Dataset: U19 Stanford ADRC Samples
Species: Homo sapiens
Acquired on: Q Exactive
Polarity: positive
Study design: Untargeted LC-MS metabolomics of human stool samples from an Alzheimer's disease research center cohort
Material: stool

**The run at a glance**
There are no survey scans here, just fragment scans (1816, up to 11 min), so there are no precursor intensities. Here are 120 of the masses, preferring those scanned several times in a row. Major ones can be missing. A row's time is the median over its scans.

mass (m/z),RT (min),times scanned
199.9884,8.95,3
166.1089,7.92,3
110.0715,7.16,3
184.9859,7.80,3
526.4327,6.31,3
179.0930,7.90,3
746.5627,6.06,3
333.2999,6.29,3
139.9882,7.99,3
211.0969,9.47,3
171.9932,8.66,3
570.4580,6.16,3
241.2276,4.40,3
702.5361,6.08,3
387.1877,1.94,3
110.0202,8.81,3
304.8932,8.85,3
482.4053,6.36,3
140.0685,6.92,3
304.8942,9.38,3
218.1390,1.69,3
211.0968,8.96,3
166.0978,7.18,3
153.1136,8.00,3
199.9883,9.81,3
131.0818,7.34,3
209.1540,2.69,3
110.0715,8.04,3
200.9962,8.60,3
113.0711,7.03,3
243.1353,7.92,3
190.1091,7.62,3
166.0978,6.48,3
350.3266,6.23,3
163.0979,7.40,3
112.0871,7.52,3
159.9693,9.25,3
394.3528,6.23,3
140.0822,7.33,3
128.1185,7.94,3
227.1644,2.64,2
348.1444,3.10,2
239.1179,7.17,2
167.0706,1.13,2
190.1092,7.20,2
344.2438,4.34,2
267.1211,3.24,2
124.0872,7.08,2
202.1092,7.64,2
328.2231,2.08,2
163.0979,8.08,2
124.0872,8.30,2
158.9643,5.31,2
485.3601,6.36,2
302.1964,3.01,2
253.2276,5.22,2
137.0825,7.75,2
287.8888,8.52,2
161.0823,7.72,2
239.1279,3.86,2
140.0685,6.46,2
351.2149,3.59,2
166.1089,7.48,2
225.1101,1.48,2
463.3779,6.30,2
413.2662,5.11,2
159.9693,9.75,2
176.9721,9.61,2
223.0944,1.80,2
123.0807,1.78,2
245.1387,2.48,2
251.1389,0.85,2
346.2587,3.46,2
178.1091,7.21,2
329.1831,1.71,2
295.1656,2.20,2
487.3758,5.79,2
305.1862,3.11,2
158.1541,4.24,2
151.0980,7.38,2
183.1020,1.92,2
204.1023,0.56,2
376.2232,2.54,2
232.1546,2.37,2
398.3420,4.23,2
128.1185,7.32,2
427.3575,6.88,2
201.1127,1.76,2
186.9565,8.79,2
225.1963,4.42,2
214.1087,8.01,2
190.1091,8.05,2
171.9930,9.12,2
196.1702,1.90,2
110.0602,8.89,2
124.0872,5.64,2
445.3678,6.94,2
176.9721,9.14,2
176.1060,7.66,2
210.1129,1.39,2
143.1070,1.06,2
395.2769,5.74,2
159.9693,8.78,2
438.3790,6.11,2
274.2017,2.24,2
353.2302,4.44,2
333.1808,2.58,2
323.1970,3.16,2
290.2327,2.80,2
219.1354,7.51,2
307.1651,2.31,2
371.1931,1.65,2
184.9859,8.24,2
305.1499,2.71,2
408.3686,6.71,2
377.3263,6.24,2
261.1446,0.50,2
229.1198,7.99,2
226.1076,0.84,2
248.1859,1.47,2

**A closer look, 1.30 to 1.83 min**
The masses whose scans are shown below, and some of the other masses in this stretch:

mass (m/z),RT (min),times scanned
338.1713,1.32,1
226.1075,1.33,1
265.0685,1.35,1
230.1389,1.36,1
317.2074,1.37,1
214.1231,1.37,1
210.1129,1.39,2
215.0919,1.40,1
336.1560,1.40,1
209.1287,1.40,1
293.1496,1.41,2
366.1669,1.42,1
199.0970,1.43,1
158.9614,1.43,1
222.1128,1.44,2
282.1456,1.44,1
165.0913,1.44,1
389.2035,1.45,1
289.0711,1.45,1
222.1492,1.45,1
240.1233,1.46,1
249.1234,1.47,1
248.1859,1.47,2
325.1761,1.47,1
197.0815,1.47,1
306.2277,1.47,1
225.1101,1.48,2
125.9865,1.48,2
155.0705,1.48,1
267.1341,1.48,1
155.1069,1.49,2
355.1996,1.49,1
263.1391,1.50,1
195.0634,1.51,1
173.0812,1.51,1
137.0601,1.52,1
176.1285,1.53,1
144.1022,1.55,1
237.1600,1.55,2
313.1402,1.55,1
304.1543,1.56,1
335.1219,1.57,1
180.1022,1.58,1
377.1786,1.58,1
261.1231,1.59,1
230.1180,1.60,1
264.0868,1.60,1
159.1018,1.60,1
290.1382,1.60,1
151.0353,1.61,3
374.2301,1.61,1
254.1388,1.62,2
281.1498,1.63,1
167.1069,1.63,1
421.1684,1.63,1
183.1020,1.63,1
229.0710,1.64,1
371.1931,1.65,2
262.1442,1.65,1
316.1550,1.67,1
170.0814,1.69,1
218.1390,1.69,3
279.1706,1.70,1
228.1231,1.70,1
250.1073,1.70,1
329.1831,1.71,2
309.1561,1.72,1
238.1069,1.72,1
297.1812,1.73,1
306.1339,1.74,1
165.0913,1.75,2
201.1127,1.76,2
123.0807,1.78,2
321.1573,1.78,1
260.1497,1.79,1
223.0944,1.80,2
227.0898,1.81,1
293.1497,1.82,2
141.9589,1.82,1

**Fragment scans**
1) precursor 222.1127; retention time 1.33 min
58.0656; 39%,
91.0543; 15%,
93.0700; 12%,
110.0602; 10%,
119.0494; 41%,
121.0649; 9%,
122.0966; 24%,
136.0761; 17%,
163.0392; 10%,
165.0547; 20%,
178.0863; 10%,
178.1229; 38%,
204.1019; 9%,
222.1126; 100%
The ion is C12H16NO3+.
Assigned peaks: 222.1126: C12H16NO3+ precursor; 204.1019: C12H14NO2+; 178.1229: C11H16NO+; 178.0863: C10H12NO2+; 165.0547: C9H9O3+; 163.0392: C9H7O3+; 136.0761: C8H10NO+; 122.0966: C8H12N+; 121.0649: C8H9O+; 119.0494: C8H7O+; 110.0602: C6H8NO+; 93.0700: C7H9+; 91.0543: C7H7+; 58.0656: C3H8N+

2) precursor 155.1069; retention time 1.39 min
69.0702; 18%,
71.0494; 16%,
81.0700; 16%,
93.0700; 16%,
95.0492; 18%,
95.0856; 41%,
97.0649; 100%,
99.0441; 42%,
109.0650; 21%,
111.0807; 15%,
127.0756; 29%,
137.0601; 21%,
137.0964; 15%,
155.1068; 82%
The ion is C9H15O2+.
Assigned peaks: 155.1068: C9H15O2+ precursor; 137.0964: C9H13O+; 127.0756: C7H11O2+; 111.0807: C7H11O+; 109.0650: C7H9O+; 99.0441: C5H7O2+; 97.0649: C6H9O+; 95.0856: C7H11+; 95.0492: C6H7O+; 93.0700: C7H9+; 81.0700: C6H9+; 71.0494: C4H7O+; 69.0702: C5H9+

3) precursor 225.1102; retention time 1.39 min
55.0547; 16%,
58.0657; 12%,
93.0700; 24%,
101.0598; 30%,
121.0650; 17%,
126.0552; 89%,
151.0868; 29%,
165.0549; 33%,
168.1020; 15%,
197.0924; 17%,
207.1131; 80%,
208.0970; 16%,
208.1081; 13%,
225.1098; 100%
Ion C10H18NaO4+, likely [M+Na]+ of C10H18O4; structure open.

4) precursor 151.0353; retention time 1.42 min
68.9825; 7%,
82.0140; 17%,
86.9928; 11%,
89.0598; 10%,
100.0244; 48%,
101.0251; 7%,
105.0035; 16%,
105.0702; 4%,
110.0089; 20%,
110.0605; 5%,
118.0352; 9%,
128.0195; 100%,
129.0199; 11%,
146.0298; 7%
Reads as magnesium adduct ion (MgC5H7N2O2+).

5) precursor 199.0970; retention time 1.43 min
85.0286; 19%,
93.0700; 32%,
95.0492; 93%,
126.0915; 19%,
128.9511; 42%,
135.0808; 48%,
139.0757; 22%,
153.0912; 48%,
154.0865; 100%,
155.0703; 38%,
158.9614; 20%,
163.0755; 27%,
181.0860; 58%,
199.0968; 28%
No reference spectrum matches. No confident formula. Precursor loses H2O to 181.0860, 2 H2O to 163.0755, CH2O2 to 153.0912, CH2O2 + H2O to 135.0808. By mass alone: 155.0703 C8H11O3+, 154.0865 C8H12NO2+, 135.0808 C9H11O+, 126.0915 C7H12NO+, 95.0492 C6H7O+, 93.0700 C7H9+, 85.0286 C4H5O2+.

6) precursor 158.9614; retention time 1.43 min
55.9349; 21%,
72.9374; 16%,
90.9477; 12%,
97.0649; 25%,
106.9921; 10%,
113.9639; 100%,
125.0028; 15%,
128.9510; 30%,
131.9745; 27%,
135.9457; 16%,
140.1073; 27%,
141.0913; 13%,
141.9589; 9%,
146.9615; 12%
Likely salt cluster ion.

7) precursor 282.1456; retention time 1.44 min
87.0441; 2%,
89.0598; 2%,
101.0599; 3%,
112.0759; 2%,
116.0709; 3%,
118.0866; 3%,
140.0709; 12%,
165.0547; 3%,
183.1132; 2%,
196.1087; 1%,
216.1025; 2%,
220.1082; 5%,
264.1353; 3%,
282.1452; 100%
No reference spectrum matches. Candidate ion formulas, none certain: C13H20N3O4+ 0.73. If right, neutral C13H19N3O4, [M+H]+. If C13H20N3O4+: peaks explained: 264.1353 C13H18N3O3+, 220.1082 C11H14N3O2+, 196.1087 C9H14N3O2+, 183.1132 C9H15N2O2+, 165.0547 C9H9O3+, 140.0709 C7H10NO2+, 118.0866 C5H12NO2+, 116.0709 C5H10NO2+, 112.0759 C6H10NO+, 101.0599 C5H9O2+, 89.0598 C4H9O2+, 87.0441 C4H7O2+. Precursor loses H2O to 264.1353.

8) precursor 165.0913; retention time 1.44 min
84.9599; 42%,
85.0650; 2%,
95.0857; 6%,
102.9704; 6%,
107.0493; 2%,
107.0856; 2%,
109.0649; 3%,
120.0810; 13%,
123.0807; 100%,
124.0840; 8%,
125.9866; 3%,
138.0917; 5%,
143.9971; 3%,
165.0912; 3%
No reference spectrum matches. No confident formula. Precursor loses C2H2O to 123.0807. By mass alone: 123.0807 C8H11O+, 120.0810 C8H10N+, 95.0857 C7H11+.

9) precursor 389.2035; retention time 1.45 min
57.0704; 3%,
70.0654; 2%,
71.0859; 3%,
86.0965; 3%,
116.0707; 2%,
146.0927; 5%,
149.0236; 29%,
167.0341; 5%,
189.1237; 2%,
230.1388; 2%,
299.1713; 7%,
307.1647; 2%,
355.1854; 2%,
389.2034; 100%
Ion C16H29N4O7+, likely [M+H]+ of C16H28N4O7; structure open. This scan alone may not settle the call.
Assigned peaks: 389.2034: C16H29N4O7+ precursor; 299.1713: C13H23N4O4+; 230.1388: C11H20NO4+; 189.1237: C8H17N2O3+; 167.0341: C8H7O4+; 149.0236: C8H5O3+; 146.0927: C5H12N3O2+; 116.0707: C5H10NO2+; 86.0965: C5H12N+; 71.0859: C5H11+; 70.0654: C4H8N+; 57.0704: C4H9+

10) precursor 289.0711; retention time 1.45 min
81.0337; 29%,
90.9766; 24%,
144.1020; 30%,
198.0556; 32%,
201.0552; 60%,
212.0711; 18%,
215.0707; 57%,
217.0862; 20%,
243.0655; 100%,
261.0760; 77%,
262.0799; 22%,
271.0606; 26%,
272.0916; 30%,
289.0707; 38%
Ion C15H13O6+, likely [M+H]+ of C15H12O6; structure open.
Assigned peaks: 289.0707: C15H13O6+ precursor; 271.0606: C15H11O5+; 261.0760: C14H13O5+; 243.0655: C14H11O4+; 217.0862: C13H13O3+; 215.0707: C13H11O3+; 201.0552: C12H9O3+; 81.0337: C5H5O+

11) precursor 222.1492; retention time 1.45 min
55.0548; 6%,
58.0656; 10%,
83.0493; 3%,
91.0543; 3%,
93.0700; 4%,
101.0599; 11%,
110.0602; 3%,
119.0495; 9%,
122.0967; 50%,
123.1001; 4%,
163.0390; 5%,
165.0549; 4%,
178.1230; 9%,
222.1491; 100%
The ion is C13H20NO2+.
Assigned peaks: 222.1491: C13H20NO2+ precursor; 178.1230: C11H16NO+; 122.0967: C8H12N+; 119.0495: C8H7O+; 110.0602: C6H8NO+; 101.0599: C5H9O2+; 93.0700: C7H9+; 91.0543: C7H7+; 83.0493: C5H7O+; 58.0656: C3H8N+; 55.0548: C4H7+

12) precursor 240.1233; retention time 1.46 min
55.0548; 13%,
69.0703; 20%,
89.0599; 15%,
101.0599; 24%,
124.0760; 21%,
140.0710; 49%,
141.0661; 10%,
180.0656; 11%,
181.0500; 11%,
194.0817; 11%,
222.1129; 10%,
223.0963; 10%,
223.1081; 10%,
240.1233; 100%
The ion is C12H18NO4+.
Assigned peaks: 240.1233: C12H18NO4+ precursor; 223.0963: C12H15O4+; 222.1129: C12H16NO3+; 194.0817: C10H12NO3+; 181.0500: C9H9O4+; 180.0656: C9H10NO3+; 140.0710: C7H10NO2+; 124.0760: C7H10NO+; 101.0599: C5H9O2+; 89.0599: C4H9O2+; 69.0703: C5H9+; 55.0548: C4H7+

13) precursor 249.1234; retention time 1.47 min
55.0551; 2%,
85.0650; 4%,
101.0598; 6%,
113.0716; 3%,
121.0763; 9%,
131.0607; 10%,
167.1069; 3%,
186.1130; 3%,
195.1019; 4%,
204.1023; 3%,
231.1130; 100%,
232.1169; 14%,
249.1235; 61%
Tentative composition C13H17N2O3+.
Assigned peaks: 249.1235: C13H17N2O3+ precursor; 231.1130: C13H15N2O2+; 131.0607: C8H7N2+; 121.0763: C7H9N2+; 101.0598: C5H9O2+

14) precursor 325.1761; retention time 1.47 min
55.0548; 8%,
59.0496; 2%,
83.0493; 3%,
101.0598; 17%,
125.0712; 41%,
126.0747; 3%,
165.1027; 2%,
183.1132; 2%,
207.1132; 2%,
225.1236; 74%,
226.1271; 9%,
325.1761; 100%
Tentative composition C16H25N2O5+. This scan alone may not settle the call.
Assigned peaks: 325.1761: C16H25N2O5+ precursor; 225.1236: C11H17N2O3+; 125.0712: C6H9N2O+; 101.0598: C5H9O2+; 83.0493: C5H7O+; 55.0548: C4H7+

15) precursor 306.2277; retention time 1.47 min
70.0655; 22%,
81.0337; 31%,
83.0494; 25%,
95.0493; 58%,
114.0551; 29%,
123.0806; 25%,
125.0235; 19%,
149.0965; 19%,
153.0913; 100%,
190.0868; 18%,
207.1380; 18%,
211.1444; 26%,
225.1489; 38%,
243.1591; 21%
Tentative composition C15H32NO5+. The call may need more than this one scan.
Assigned peaks: 243.1591: C13H23O4+; 225.1489: C13H21O3+; 207.1380: C13H19O2+; 153.0913: C9H13O2+; 149.0965: C10H13O+; 125.0235: C6H5O3+; 123.0806: C8H11O+; 95.0493: C6H7O+; 83.0494: C5H7O+; 81.0337: C5H5O+

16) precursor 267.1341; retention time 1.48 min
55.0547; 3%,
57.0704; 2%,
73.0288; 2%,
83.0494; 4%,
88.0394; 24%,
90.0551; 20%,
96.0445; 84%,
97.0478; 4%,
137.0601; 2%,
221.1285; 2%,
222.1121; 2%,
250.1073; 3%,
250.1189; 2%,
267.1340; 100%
Ion C13H19N2O4+, likely [M+H]+ of C13H18N2O4; structure open. Likely class: Carboxylic acids and derivatives.
Assigned peaks: 267.1340: C13H19N2O4+ precursor; 96.0445: C5H6NO+; 90.0551: C3H8NO2+; 88.0394: C3H6NO2+; 83.0494: C5H7O+

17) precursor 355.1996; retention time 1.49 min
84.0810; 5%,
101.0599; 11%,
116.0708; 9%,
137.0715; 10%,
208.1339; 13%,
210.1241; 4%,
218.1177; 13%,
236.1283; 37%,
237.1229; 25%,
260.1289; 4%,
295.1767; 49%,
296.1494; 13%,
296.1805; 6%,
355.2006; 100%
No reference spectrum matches. No confident formula. By mass alone: 137.0715 C7H9N2O+, 116.0708 C5H10NO2+, 101.0599 C5H9O2+, 84.0810 C5H10N+.

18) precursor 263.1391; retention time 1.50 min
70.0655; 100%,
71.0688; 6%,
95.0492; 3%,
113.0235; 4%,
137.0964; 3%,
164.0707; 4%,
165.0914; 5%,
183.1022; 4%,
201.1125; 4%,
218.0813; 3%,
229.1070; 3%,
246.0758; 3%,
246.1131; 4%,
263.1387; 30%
The ion is C14H19N2O3+.
Assigned peaks: 263.1387: C14H19N2O3+ precursor; 183.1022: C10H15O3+; 165.0914: C10H13O2+; 164.0707: C9H10NO2+; 70.0655: C4H8N+

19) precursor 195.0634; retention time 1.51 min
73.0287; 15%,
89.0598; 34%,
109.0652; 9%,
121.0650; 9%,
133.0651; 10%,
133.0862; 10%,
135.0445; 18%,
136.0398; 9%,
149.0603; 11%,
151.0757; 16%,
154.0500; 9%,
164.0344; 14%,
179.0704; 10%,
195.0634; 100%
The ion is C8H12NaO4+. Another ion of the same compound would help confirm this.
Assigned peaks: 195.0634: C8H12NaO4+ precursor; 135.0445: C8H7O2+; 121.0650: C8H9O+; 109.0652: C7H9O+; 89.0598: C4H9O2+; 73.0287: C3H5O2+

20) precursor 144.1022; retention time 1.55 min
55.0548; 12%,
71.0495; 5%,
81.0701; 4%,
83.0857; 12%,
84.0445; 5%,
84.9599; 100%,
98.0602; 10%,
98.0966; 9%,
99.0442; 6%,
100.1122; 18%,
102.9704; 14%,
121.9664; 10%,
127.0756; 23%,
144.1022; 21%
Tentative composition C7H14NO2+.

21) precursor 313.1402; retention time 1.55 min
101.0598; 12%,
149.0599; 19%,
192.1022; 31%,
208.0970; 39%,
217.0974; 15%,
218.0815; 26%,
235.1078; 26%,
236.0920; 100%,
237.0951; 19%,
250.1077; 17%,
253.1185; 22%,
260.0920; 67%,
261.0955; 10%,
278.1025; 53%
Ion C14H21N2O6+, likely [M+H]+ of C14H20N2O6; structure open.
Assigned peaks: 278.1025: C14H16NO5+; 260.0920: C14H14NO4+; 253.1185: C12H17N2O4+; 250.1077: C13H16NO4+; 236.0920: C12H14NO4+; 235.1078: C12H15N2O3+; 218.0815: C12H12NO3+; 217.0974: C12H13N2O2+; 208.0970: C11H14NO3+; 192.1022: C11H14NO2+; 149.0599: C9H9O2+; 101.0598: C5H9O2+

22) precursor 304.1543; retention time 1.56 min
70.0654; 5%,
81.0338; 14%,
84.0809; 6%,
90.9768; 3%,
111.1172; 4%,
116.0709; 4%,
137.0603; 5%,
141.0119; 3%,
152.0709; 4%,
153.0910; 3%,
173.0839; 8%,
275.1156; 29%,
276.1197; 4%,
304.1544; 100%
Ion C17H22NO4+, likely [M+H]+ of C17H21NO4; structure open.
Assigned peaks: 304.1544: C17H22NO4+ precursor; 275.1156: C15H17NO4+•; 173.0839: C11H11NO+•; 153.0910: C9H13O2+; 152.0709: C8H10NO2+; 137.0603: C8H9O2+; 116.0709: C5H10NO2+; 111.1172: C8H15+; 84.0809: C5H10N+; 81.0338: C5H5O+; 70.0654: C4H8N+

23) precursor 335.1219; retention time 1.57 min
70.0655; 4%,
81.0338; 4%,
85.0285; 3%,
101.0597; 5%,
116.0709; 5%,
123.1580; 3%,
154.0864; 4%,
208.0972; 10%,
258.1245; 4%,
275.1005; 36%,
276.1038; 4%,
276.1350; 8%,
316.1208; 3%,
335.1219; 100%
Elutes with scan 21, and together they fit one molecule, C14H20N2O6, as [M+H]+ there and [M+Na]+ here. The ion is then C14H20N2NaO6+.
Assigned peaks: 335.1219: C14H20N2NaO6+ precursor; 275.1005: C12H16N2NaO4+; 208.0972: C11H14NO3+; 154.0864: C8H12NO2+; 116.0709: C5H10NO2+; 101.0597: C5H9O2+; 85.0285: C4H5O2+; 81.0338: C5H5O+; 70.0655: C4H8N+

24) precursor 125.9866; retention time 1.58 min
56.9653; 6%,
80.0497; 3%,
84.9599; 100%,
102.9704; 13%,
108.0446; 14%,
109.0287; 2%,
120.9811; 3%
Reads as calcium adduct ion (CaC3H4NO2+).

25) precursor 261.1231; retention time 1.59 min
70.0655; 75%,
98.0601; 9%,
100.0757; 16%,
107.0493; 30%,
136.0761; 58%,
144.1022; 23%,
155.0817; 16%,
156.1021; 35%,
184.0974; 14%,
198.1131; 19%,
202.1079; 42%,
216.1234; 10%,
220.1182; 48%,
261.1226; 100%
[M+H]+ of C14H16N2O3; a weak lead is cyclo(tyrosyl-prolyl), O=C1NC(Cc2ccc(O)cc2)C(=O)N2CCCC12 or something close to it.
Assigned peaks: 261.1226: C14H17N2O3+ precursor; 184.0974: C9H14NO3+; 156.1021: C8H14NO2+; 155.0817: C7H11N2O2+; 136.0761: C8H10NO+; 107.0493: C7H7O+; 100.0757: C5H10NO+; 98.0601: C5H8NO+; 70.0655: C4H8N+

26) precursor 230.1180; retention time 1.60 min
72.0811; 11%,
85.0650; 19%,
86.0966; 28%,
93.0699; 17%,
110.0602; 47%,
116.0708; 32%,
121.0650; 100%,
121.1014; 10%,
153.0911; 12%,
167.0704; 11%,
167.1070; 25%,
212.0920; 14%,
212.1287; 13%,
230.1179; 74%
Ion C14H16NO2+, likely [M+H]+ of C14H15NO2; structure open.
Assigned peaks: 230.1179: C14H16NO2+ precursor; 153.0911: C9H13O2+; 121.1014: C9H13+; 121.0650: C8H9O+; 116.0708: C5H10NO2+; 110.0602: C6H8NO+; 93.0699: C7H9+; 85.0650: C5H9O+; 72.0811: C4H10N+
Chance of each structure for C14H15NO2 [M+H]+: Oc1ccc(CCNc2ccc(O)cc2)cc1 (in silico) 0.12; not listed 0.88

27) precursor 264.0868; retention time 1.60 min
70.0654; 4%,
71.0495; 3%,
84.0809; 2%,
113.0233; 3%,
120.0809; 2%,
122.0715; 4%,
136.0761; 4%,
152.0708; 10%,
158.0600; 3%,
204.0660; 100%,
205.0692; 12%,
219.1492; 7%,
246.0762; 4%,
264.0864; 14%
Ion C13H14NO5+, likely [M+H]+ of C13H13NO5; structure open.
Assigned peaks: 264.0864: C13H14NO5+ precursor; 204.0660: C11H10NO3+; 152.0708: C8H10NO2+

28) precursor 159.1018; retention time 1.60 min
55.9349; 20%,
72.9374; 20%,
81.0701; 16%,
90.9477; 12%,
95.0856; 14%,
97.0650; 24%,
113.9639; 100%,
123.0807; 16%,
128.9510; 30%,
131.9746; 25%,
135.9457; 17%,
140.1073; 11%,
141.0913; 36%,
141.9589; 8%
Ion C8H15O3+, likely [M+H]+ of C8H14O3; structure open. Some main peaks are unassigned, so the spectrum may be mixed.

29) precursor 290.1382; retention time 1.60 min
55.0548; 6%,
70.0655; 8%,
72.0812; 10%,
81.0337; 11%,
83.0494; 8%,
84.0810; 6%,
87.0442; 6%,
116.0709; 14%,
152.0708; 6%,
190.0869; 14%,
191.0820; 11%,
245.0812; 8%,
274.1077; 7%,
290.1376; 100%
Tentative composition C16H20NO4+. This scan alone may not settle the call.
Assigned peaks: 290.1376: C16H20NO4+ precursor; 274.1077: C15H16NO4+; 245.0812: C14H13O4+; 190.0869: C11H12NO2+; 152.0708: C8H10NO2+; 116.0709: C5H10NO2+; 87.0442: C4H7O2+; 84.0810: C5H10N+; 83.0494: C5H7O+; 81.0337: C5H5O+; 72.0812: C4H10N+; 70.0655: C4H8N+; 55.0548: C4H7+

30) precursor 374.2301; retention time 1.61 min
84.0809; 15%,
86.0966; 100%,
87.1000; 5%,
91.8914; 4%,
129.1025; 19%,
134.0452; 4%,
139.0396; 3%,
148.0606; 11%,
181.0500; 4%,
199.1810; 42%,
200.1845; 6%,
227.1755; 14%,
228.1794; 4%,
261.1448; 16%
[M+H]+ of C17H31N3O6; a weak lead is Ile-Ile-Glu, CCC(C)C(N)C(=O)NC(C(=O)NC(CCC(=O)O)C(=O)O)C(C)CC or something close to it.
Assigned peaks: 261.1448: C11H21N2O5+; 227.1755: C12H23N2O2+; 199.1810: C11H23N2O+; 148.0606: C5H10NO4+; 129.1025: C6H13N2O+; 86.0966: C5H12N+; 84.0809: C5H10N+
Chance of each structure for C17H31N3O6 [M+H]+: Ile-Ile-Glu, CCC(C)C(N)C(=O)NC(C(=O)NC(CCC(=O)O)C(=O)O)C(C)CC 0.16; Leu-Leu-Glu, CC(C)CC(N)C(=O)NC(CC(C)C)C(=O)NC(CCC(=O)O)C(=O)O 0.10; Ile-Leu-Glu, CCC(C)C(N)C(=O)NC(CC(C)C)C(=O)NC(CCC(=O)O)C(=O)O 0.07; Leu-Ile-Glu, CCC(C)C(NC(=O)C(N)CC(C)C)C(=O)NC(CCC(=O)O)C(=O)O 0.05; not listed 0.62

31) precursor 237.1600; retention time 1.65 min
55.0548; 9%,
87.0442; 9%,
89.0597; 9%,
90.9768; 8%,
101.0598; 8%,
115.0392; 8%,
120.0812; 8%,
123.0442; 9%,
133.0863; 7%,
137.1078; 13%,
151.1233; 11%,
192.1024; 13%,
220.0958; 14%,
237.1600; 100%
Tentative composition C13H21N2O2+. This scan alone may not settle the call.
Assigned peaks: 237.1600: C13H21N2O2+ precursor; 192.1024: C11H14NO2+; 151.1233: C9H15N2+; 137.1078: C8H13N2+; 123.0442: C7H7O2+; 120.0812: C8H10N+; 101.0598: C5H9O2+; 87.0442: C4H7O2+; 55.0548: C4H7+

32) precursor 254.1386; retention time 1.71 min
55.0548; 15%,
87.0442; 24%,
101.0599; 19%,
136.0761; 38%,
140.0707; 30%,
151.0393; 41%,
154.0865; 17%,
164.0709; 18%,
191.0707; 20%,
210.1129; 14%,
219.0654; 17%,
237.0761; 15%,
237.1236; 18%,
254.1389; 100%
Ion C13H20NO4+, likely [M+H]+ of C13H19NO4; structure open.
Assigned peaks: 254.1389: C13H20NO4+ precursor; 210.1129: C11H16NO3+; 191.0707: C11H11O3+; 164.0709: C9H10NO2+; 154.0865: C8H12NO2+; 151.0393: C8H7O3+; 140.0707: C7H10NO2+; 136.0761: C8H10NO+; 101.0599: C5H9O2+; 87.0442: C4H7O2+; 55.0548: C4H7+
Chance of each structure for C13H19NO4 [M+H]+: 9-Angeloylretronecine N-oxide, CC=C(C)C(=O)OCC1=CC[N+]2([O-])CCC(O)C12 0.20; 2-hydroxy-4-methoxy-N-(3-methoxy-2-methylpropyl)benzamide, COCC(C)CNC(=O)c1ccc(OC)cc1O 0.03; not listed 0.77

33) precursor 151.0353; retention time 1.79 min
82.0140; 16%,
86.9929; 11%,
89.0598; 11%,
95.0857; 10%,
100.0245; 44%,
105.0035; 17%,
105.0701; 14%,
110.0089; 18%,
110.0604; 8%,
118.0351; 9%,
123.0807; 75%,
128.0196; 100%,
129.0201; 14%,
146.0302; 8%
Reads as magnesium adduct ion (MgC5H7N2O2+). This scan alone may not settle the call.

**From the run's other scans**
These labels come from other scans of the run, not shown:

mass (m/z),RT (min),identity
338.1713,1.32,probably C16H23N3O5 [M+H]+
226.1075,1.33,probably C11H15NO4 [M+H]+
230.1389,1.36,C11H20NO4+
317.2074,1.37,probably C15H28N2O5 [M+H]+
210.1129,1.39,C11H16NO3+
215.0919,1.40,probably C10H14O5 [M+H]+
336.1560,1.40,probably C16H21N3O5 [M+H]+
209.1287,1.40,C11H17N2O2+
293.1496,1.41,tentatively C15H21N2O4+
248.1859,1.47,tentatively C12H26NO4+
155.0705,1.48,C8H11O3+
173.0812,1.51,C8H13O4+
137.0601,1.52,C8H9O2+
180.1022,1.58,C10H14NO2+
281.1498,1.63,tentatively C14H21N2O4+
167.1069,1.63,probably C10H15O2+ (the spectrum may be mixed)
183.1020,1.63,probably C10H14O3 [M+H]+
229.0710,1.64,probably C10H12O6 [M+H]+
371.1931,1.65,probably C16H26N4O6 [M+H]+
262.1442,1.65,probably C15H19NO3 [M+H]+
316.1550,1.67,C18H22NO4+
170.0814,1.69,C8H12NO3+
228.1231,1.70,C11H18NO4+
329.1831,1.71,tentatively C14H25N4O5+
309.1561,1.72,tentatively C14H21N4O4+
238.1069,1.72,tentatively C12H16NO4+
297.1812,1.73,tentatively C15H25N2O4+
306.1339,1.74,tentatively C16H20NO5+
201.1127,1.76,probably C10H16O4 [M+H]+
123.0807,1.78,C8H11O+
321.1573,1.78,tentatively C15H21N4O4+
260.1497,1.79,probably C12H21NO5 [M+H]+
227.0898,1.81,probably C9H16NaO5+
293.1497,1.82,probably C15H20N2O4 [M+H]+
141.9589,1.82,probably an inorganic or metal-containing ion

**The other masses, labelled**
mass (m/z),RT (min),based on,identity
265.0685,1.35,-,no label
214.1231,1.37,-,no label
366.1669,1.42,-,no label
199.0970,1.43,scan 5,no label
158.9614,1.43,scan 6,probably a salt cluster ion
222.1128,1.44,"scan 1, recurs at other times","C12H16NO3+ (perhaps background, or a peak's tail)"
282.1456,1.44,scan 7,no label
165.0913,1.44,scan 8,no label
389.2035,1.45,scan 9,probably C16H28N4O7 [M+H]+
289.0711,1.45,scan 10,probably C15H12O6 [M+H]+
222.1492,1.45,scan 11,C13H20NO2+
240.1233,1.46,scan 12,C12H18NO4+
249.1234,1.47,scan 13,tentatively C13H17N2O3+
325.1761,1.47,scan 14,tentatively C16H25N2O5+
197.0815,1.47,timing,probably [M+H-H2O]+ of the molecule that gives 215.0919 (C10H14O5)
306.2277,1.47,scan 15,tentatively C15H32NO5+
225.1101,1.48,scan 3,probably C10H18O4 [M+Na]+
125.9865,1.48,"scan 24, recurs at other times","probably a calcium adduct ion (perhaps background, or a peak's tail)"
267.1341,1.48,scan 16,probably C13H18N2O4 [M+H]+
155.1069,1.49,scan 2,C9H15O2+
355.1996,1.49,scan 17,no label
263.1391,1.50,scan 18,C14H19N2O3+
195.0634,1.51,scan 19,probably C8H12NaO4+
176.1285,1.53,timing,probably [M+NH4]+ of the molecule that gives 159.1018 (C8H14O3)
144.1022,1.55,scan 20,tentatively C7H14NO2+
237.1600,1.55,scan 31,tentatively C13H21N2O2+
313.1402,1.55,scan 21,probably C14H20N2O6 [M+H]+
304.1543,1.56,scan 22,probably C17H21NO4 [M+H]+
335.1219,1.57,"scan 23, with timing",probably [M+Na]+ of the molecule that gives 313.1402 (C14H20N2O6)
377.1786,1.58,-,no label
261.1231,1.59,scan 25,"tentatively cyclo(tyrosyl-prolyl) or an isomer, C14H16N2O3 [M+H]+"
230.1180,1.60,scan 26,probably C14H15NO2 [M+H]+
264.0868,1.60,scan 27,probably C13H13NO5 [M+H]+
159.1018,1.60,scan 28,probably C8H14O3 [M+H]+ (the spectrum may be mixed)
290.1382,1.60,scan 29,tentatively C16H20NO4+
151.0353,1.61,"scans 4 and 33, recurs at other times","probably a magnesium adduct ion (perhaps background, or a peak's tail)"
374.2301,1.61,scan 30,"tentatively Ile-Ile-Glu or an isomer, C17H31N3O6 [M+H]+"
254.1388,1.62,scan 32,probably C13H19NO4 [M+H]+
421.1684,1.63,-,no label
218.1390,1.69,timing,probably [M+NH4]+ of the molecule that gives 201.1127 (C10H16O4)
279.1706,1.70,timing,probably [M+NH4]+ of the molecule that gives 262.1442 (C15H19NO3)
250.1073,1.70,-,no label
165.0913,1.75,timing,probably [M+H-2H2O]+ of the molecule that gives 201.1127 (C10H16O4)
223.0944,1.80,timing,probably [M+Na]+ of the molecule that gives 201.1127 (C10H16O4)

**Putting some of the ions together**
- At 1.40 min, 2 masses probably come from one molecule, C10H14O5: 215.0919 [M+H]+ and 197.0815 [M+H-H2O]+.
- At 1.55 min, 2 masses probably come from one molecule, C14H20N2O6: 313.1402 [M+H]+ and 335.1219 [M+Na]+.
- At 1.60 min, 2 masses probably come from one molecule, C8H14O3: 159.1018 [M+H]+ and 176.1285 [M+NH4]+.
- At 1.65 min, 2 masses probably come from one molecule, C15H19NO3: 262.1442 [M+H]+ and 279.1706 [M+NH4]+.
- At 1.76 min, 4 masses probably come from one molecule, C10H16O4: 201.1127 [M+H]+, 223.0944 [M+Na]+, 218.1390 [M+NH4]+ and 165.0913 [M+H-2H2O]+.